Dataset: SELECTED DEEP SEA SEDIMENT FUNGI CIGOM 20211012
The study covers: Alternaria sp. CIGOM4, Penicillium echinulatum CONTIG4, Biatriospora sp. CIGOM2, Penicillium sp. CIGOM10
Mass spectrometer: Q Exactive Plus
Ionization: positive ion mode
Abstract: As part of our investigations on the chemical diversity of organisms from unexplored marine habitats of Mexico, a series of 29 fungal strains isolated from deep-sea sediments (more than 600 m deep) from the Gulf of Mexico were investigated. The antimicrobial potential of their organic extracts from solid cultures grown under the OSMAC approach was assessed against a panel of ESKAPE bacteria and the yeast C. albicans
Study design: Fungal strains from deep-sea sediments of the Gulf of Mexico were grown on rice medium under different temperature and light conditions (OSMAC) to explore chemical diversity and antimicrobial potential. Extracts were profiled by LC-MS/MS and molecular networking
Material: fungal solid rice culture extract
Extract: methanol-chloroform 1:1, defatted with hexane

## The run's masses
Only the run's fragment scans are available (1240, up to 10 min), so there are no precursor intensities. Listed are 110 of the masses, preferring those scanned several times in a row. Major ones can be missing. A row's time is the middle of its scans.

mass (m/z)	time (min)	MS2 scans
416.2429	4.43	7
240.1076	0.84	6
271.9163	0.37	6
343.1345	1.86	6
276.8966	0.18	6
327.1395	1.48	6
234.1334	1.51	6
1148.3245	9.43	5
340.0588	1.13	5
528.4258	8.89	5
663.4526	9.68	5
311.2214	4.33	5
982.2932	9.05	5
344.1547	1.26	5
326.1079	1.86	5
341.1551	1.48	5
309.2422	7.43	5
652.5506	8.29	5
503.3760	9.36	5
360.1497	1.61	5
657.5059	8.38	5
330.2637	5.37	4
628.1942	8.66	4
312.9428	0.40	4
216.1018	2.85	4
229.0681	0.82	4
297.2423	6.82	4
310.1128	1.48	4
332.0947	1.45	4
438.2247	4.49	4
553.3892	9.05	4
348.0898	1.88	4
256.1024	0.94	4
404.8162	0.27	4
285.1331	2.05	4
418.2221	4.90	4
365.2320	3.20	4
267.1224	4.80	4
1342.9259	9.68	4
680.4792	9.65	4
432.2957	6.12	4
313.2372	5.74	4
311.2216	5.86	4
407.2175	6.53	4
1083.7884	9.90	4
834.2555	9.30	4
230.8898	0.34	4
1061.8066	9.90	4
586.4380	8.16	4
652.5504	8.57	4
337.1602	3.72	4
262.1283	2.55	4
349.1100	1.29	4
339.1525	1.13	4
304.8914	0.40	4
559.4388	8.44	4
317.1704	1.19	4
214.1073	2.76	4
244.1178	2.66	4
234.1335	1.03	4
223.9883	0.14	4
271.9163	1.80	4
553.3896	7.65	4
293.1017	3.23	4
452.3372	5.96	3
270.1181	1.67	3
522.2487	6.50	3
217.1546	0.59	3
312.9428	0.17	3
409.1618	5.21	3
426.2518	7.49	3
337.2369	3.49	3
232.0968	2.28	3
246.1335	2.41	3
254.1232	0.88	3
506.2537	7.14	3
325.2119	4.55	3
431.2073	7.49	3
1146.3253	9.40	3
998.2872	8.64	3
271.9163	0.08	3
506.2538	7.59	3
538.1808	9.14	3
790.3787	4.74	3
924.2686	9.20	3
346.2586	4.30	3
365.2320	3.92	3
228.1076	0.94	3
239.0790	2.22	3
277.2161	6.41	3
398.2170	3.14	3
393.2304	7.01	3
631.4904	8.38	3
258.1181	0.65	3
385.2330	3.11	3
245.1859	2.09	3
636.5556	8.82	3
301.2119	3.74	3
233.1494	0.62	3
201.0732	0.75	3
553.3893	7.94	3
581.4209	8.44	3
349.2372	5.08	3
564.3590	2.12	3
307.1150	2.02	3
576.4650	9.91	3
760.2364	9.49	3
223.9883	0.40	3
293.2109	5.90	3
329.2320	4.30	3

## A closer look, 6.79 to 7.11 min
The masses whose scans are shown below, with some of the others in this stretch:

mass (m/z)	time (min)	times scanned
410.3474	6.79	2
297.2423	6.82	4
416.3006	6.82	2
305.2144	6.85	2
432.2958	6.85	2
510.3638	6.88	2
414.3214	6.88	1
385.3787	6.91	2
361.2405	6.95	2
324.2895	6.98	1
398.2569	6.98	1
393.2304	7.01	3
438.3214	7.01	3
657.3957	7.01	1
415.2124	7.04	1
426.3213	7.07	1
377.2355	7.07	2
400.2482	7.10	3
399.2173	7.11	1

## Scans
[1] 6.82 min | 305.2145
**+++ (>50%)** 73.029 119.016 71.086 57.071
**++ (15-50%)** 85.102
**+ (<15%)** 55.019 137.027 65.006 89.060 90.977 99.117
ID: C16H33O3S+; most likely C16H32O3S as [M+H]+. No structure assigned.
Fragment ions: 55.019 = C3H3O+ | 57.071 = C4H9+ | 65.006 = CH5OS+ | 71.086 = C5H11+ | 73.029 = C3H5O2+ | 85.102 = C6H13+ | 99.117 = C7H15+ | 119.016 = C4H7O2S+ | 137.027 = C4H9O3S+
Structure candidates for C16H32O3S [M+H]+, most likely first: CCCCCCCCCCCCOC(=O)CC[S+](C)[O-] (in silico): 0.16 | other: 0.84

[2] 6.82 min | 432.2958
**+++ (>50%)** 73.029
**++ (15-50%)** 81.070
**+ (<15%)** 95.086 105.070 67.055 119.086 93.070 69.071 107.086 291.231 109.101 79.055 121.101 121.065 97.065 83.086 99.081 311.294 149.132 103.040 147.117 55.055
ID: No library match. No formula scored well. By mass alone: 121.101 C9H13+, 121.065 C8H9O+, 119.086 C9H11+, 109.101 C8H13+, 107.086 C8H11+, 105.070 C8H9+, 95.086 C7H11+, 93.070 C7H9+, 81.070 C6H9+.

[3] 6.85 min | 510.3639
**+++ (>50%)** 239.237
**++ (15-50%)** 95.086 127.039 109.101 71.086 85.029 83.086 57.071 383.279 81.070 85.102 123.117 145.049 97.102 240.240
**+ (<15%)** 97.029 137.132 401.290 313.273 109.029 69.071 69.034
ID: C25H52NO9+; most likely C25H48O9 as [M+NH4]+. No structure assigned.
Fragment ions: 57.071 = C4H9+ | 69.034 = C4H5O+ | 69.071 = C5H9+ | 71.086 = C5H11+ | 81.070 = C6H9+ | 83.086 = C6H11+ | 85.029 = C4H5O2+ | 85.102 = C6H13+ | 95.086 = C7H11+ | 97.029 = C5H5O2+ | 97.102 = C7H13+ | 109.029 = C6H5O2+ | 109.101 = C8H13+ | 123.117 = C9H15+ | 127.039 = C6H7O3+ | 137.132 = C10H17+ | 145.049 = C6H9O4+ | 239.237 = C16H31O+ | 401.290 = C22H41O6+
Structure candidates for C25H48O9 [M+NH4]+, most likely first: CCCCCCCCCCCCCCCC(=O)OCC1OC(OCC(O)CO)C(O)C(O)C1O: 0.13 | CCCCCCCCCCCCCCCC(=O)OCC1OC(OC(CO)CO)C(O)C(O)C1O (in silico): 0.03 | other: 0.84

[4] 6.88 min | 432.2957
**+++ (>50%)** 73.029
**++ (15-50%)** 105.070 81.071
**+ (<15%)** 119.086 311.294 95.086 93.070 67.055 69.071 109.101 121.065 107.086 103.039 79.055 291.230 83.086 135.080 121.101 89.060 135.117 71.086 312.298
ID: Best ion formula, uncertain: C22H42NO7+. This spectrum alone may not be enough to confirm it.
Fragment ions: 67.055 = C5H7+ | 69.071 = C5H9+ | 71.086 = C5H11+ | 73.029 = C3H5O2+ | 79.055 = C6H7+ | 81.071 = C6H9+ | 83.086 = C6H11+ | 89.060 = C4H9O2+ | 93.070 = C7H9+ | 95.086 = C7H11+ | 103.039 = C4H7O3+ | 105.070 = C8H9+ | 107.086 = C8H11+ | 109.101 = C8H13+ | 119.086 = C9H11+ | 121.065 = C8H9O+ | 121.101 = C9H13+ | 135.080 = C9H11O+ | 135.117 = C10H15+ | 311.294 = C20H39O2+

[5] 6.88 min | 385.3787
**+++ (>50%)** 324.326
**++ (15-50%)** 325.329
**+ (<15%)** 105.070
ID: C23H49N2O2+; most likely C23H48N2O2 as [M+H]+. No structure assigned.

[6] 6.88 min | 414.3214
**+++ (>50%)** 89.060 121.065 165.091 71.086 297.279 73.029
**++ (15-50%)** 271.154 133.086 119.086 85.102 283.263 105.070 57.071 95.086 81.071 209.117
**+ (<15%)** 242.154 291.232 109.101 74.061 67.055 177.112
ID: C23H44NO5+; most likely C23H40O5 as [M+NH4]+. No structure assigned.
Fragment ions: 57.071 = C4H9+ | 67.055 = C5H7+ | 71.086 = C5H11+ | 73.029 = C3H5O2+ | 81.071 = C6H9+ | 85.102 = C6H13+ | 95.086 = C7H11+ | 105.070 = C8H9+ | 109.101 = C8H13+ | 119.086 = C9H11+ | 121.065 = C8H9O+ | 165.091 = C10H13O2+ | 209.117 = C12H17O3+ | 283.263 = C18H35O2+ | 297.279 = C19H37O2+

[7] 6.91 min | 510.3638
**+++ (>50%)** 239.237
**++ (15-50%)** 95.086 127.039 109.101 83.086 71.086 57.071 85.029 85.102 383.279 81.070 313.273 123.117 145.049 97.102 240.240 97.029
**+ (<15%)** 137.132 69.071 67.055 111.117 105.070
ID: Tentatively CCCCCCCCCCCCCCCC(=O)OCC1OC(OCC(O)CO)C(O)C(O)C1O or a related isomer (C25H48O9, [M+NH4]+).
Fragment ions: 57.071 = C4H9+ | 67.055 = C5H7+ | 69.071 = C5H9+ | 71.086 = C5H11+ | 81.070 = C6H9+ | 83.086 = C6H11+ | 85.029 = C4H5O2+ | 85.102 = C6H13+ | 95.086 = C7H11+ | 97.029 = C5H5O2+ | 97.102 = C7H13+ | 105.070 = C8H9+ | 109.101 = C8H13+ | 111.117 = C8H15+ | 123.117 = C9H15+ | 127.039 = C6H7O3+ | 137.132 = C10H17+ | 145.049 = C6H9O4+ | 239.237 = C16H31O+ | 383.279 = C22H39O5+
Structure candidates for C25H48O9 [M+NH4]+, most likely first: CCCCCCCCCCCCCCCC(=O)OCC1OC(OCC(O)CO)C(O)C(O)C1O: 0.23 | other: 0.77

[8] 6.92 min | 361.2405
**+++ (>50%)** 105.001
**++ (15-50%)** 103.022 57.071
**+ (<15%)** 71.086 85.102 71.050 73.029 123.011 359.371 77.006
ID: Best ion formula, uncertain: C19H37O4S+.
Fragment ions: 57.071 = C4H9+ | 71.050 = C4H7O+ | 71.086 = C5H11+ | 73.029 = C3H5O2+ | 77.006 = C2H5OS+ | 85.102 = C6H13+ | 103.022 = C4H7OS+ | 105.001 = C3H5O2S+ | 123.011 = C3H7O3S+

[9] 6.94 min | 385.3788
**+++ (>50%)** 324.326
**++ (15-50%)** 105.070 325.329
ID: Best ion formula, uncertain: C23H49N2O2+.

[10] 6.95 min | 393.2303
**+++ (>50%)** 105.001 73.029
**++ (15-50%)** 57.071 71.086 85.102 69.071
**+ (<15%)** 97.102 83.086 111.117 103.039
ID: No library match. No formula scored well. By mass alone: 111.117 C8H15+, 97.102 C7H13+, 85.102 C6H13+, 83.086 C6H11+.

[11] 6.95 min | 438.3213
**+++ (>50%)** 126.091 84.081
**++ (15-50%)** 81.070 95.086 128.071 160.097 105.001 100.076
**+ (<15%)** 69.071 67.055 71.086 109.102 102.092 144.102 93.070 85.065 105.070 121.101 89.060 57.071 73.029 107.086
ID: Best ion formula, uncertain: C25H44NO5+.
Fragment ions: 57.071 = C4H9+ | 67.055 = C5H7+ | 69.071 = C5H9+ | 71.086 = C5H11+ | 73.029 = C3H5O2+ | 81.070 = C6H9+ | 84.081 = C5H10N+ | 85.065 = C5H9O+ | 93.070 = C7H9+ | 95.086 = C7H11+ | 100.076 = C5H10NO+ | 102.092 = C5H12NO+ | 105.070 = C8H9+ | 107.086 = C8H11+ | 109.102 = C8H13+ | 121.101 = C9H13+ | 126.091 = C7H12NO+ | 128.071 = C6H10NO2+ | 144.102 = C7H14NO2+ | 160.097 = C7H14NO3+

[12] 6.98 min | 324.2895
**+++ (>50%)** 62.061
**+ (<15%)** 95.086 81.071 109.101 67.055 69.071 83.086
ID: [M+H]+ of NAE 18:2, C20H37NO2.
Fragment ions: 62.061 = C2H8NO+ | 67.055 = C5H7+ | 69.071 = C5H9+ | 81.071 = C6H9+ | 83.086 = C6H11+ | 95.086 = C7H11+ | 109.101 = C8H13+

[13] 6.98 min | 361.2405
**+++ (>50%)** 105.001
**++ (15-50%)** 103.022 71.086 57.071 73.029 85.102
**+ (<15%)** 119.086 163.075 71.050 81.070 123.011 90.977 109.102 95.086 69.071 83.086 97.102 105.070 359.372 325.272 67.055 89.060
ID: Best ion formula, uncertain: C19H37O4S+.
Fragment ions: 57.071 = C4H9+ | 67.055 = C5H7+ | 69.071 = C5H9+ | 71.050 = C4H7O+ | 71.086 = C5H11+ | 73.029 = C3H5O2+ | 81.070 = C6H9+ | 83.086 = C6H11+ | 85.102 = C6H13+ | 95.086 = C7H11+ | 97.102 = C7H13+ | 103.022 = C4H7OS+ | 105.001 = C3H5O2S+ | 105.070 = C8H9+ | 109.102 = C8H13+ | 119.086 = C9H11+ | 123.011 = C3H7O3S+ | 163.075 = C10H11O2+

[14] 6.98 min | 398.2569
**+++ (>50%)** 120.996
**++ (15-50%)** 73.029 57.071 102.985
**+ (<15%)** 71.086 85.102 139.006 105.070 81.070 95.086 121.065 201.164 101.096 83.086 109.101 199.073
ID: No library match. No formula scored well. By mass alone: 121.065 C8H9O+, 105.070 C8H9+, 101.096 C6H13O+, 95.086 C7H11+, 85.102 C6H13+, 83.086 C6H11+, 81.070 C6H9+.

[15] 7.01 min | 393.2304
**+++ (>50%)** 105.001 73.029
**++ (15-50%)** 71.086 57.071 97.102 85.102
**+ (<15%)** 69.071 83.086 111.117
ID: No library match. No formula scored well. By mass alone: 111.117 C8H15+, 97.102 C7H13+, 85.102 C6H13+, 83.086 C6H11+.

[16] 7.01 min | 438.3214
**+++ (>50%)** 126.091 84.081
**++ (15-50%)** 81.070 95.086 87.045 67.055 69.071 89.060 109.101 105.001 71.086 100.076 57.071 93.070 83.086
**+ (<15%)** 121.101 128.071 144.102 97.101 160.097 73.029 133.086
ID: Best ion formula, uncertain: C25H44NO5+.
Fragment ions: 57.071 = C4H9+ | 67.055 = C5H7+ | 69.071 = C5H9+ | 71.086 = C5H11+ | 73.029 = C3H5O2+ | 81.070 = C6H9+ | 83.086 = C6H11+ | 84.081 = C5H10N+ | 87.045 = C4H7O2+ | 93.070 = C7H9+ | 95.086 = C7H11+ | 97.101 = C7H13+ | 100.076 = C5H10NO+ | 109.101 = C8H13+ | 121.101 = C9H13+ | 126.091 = C7H12NO+ | 128.071 = C6H10NO2+ | 144.102 = C7H14NO2+ | 160.097 = C7H14NO3+

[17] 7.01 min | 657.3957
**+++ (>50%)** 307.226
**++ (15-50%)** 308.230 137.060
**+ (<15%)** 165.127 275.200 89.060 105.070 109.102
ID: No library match. No formula scored well. By mass alone: 165.127 C11H17O+, 89.060 C4H9O2+.

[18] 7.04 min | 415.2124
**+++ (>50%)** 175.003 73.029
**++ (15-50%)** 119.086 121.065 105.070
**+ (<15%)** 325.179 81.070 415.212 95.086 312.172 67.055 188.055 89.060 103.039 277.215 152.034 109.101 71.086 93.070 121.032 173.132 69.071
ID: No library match. No formula scored well. By mass alone: 173.132 C13H17+, 121.065 C8H9O+, 119.086 C9H11+, 109.101 C8H13+, 105.070 C8H9+, 103.039 C4H7O3+, 95.086 C7H11+, 93.070 C7H9+, 89.060 C4H9O2+, 81.070 C6H9+.

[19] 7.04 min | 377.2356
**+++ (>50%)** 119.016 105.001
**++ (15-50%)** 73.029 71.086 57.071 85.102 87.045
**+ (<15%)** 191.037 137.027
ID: C19H37O5S+; most likely C19H36O5S as [M+H]+. No structure assigned.
Fragment ions: 57.071 = C4H9+ | 71.086 = C5H11+ | 73.029 = C3H5O2+ | 85.102 = C6H13+ | 87.045 = C4H7O2+ | 105.001 = C3H5O2S+ | 119.016 = C4H7O2S+ | 137.027 = C4H9O3S+ | 191.037 = C7H11O4S+

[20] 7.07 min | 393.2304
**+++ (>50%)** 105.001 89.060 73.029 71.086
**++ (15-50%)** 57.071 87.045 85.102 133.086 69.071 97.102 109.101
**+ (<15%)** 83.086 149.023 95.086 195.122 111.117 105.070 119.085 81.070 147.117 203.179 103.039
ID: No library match. No formula scored well. By mass alone: 149.023 C8H5O3+, 133.086 C6H13O3+, 119.085 C9H11+, 111.117 C8H15+, 109.101 C8H13+, 105.070 C8H9+, 103.039 C4H7O3+, 97.102 C7H13+, 95.086 C7H11+, 89.060 C4H9O2+, 87.045 C4H7O2+, 85.102 C6H13+, 83.086 C6H11+, 81.070 C6H9+. Commonly read as 133.086 (polyethylene glycol unit), 89.060 (polyethylene glycol unit), though other structures fit.

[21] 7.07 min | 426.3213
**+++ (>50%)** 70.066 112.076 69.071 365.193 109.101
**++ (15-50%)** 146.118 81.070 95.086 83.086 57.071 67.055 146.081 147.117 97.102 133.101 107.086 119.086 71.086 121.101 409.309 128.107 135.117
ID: Composition C24H44NO5+; not identified further.
Fragment ions: 57.071 = C4H9+ | 67.055 = C5H7+ | 69.071 = C5H9+ | 71.086 = C5H11+ | 81.070 = C6H9+ | 83.086 = C6H11+ | 95.086 = C7H11+ | 97.102 = C7H13+ | 107.086 = C8H11+ | 109.101 = C8H13+ | 119.086 = C9H11+ | 121.101 = C9H13+ | 133.101 = C10H13+ | 135.117 = C10H15+ | 147.117 = C11H15+

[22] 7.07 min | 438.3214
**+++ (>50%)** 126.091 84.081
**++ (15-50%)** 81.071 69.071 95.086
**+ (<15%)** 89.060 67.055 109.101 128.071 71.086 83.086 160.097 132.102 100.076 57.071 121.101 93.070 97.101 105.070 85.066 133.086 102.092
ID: Best ion formula, uncertain: C25H44NO5+.
Fragment ions: 57.071 = C4H9+ | 67.055 = C5H7+ | 69.071 = C5H9+ | 71.086 = C5H11+ | 81.071 = C6H9+ | 83.086 = C6H11+ | 84.081 = C5H10N+ | 85.066 = C5H9O+ | 93.070 = C7H9+ | 95.086 = C7H11+ | 97.101 = C7H13+ | 100.076 = C5H10NO+ | 102.092 = C5H12NO+ | 105.070 = C8H9+ | 109.101 = C8H13+ | 121.101 = C9H13+ | 126.091 = C7H12NO+ | 128.071 = C6H10NO2+ | 132.102 = C6H14NO2+ | 160.097 = C7H14NO3+

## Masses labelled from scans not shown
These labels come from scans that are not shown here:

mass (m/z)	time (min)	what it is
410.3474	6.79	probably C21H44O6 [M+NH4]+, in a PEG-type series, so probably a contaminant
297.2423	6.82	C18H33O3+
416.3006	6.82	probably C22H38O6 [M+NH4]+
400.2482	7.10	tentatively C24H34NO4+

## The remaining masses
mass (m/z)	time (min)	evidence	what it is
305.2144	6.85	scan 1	probably C16H32O3S [M+H]+
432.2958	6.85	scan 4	tentatively C22H42NO7+
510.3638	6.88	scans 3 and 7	tentatively CCCCCCCCCCCCCCCC(=O)OCC1OC(OCC(O)CO)C(O)C(O)C1O or an isomer, C25H48O9 [M+NH4]+
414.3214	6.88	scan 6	probably C23H40O5 [M+NH4]+
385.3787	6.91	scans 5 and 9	probably C23H48N2O2 [M+H]+
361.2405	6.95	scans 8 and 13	tentatively C19H37O4S+
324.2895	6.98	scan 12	NAE 18:2, C20H37NO2 [M+H]+
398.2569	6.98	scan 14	unlabelled
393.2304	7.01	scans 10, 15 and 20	unlabelled
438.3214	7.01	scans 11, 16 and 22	tentatively C25H44NO5+
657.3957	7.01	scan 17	unlabelled
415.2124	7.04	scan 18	unlabelled
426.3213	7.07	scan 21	C24H44NO5+
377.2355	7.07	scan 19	probably C19H36O5S [M+H]+
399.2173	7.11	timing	probably [M+Na]+ of the molecule that gives 377.2355 (C19H36O5S)

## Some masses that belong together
- At 7.07 min, 2 masses probably come from one molecule, C19H36O5S: 377.2355 [M+H]+ and 399.2173 [M+Na]+.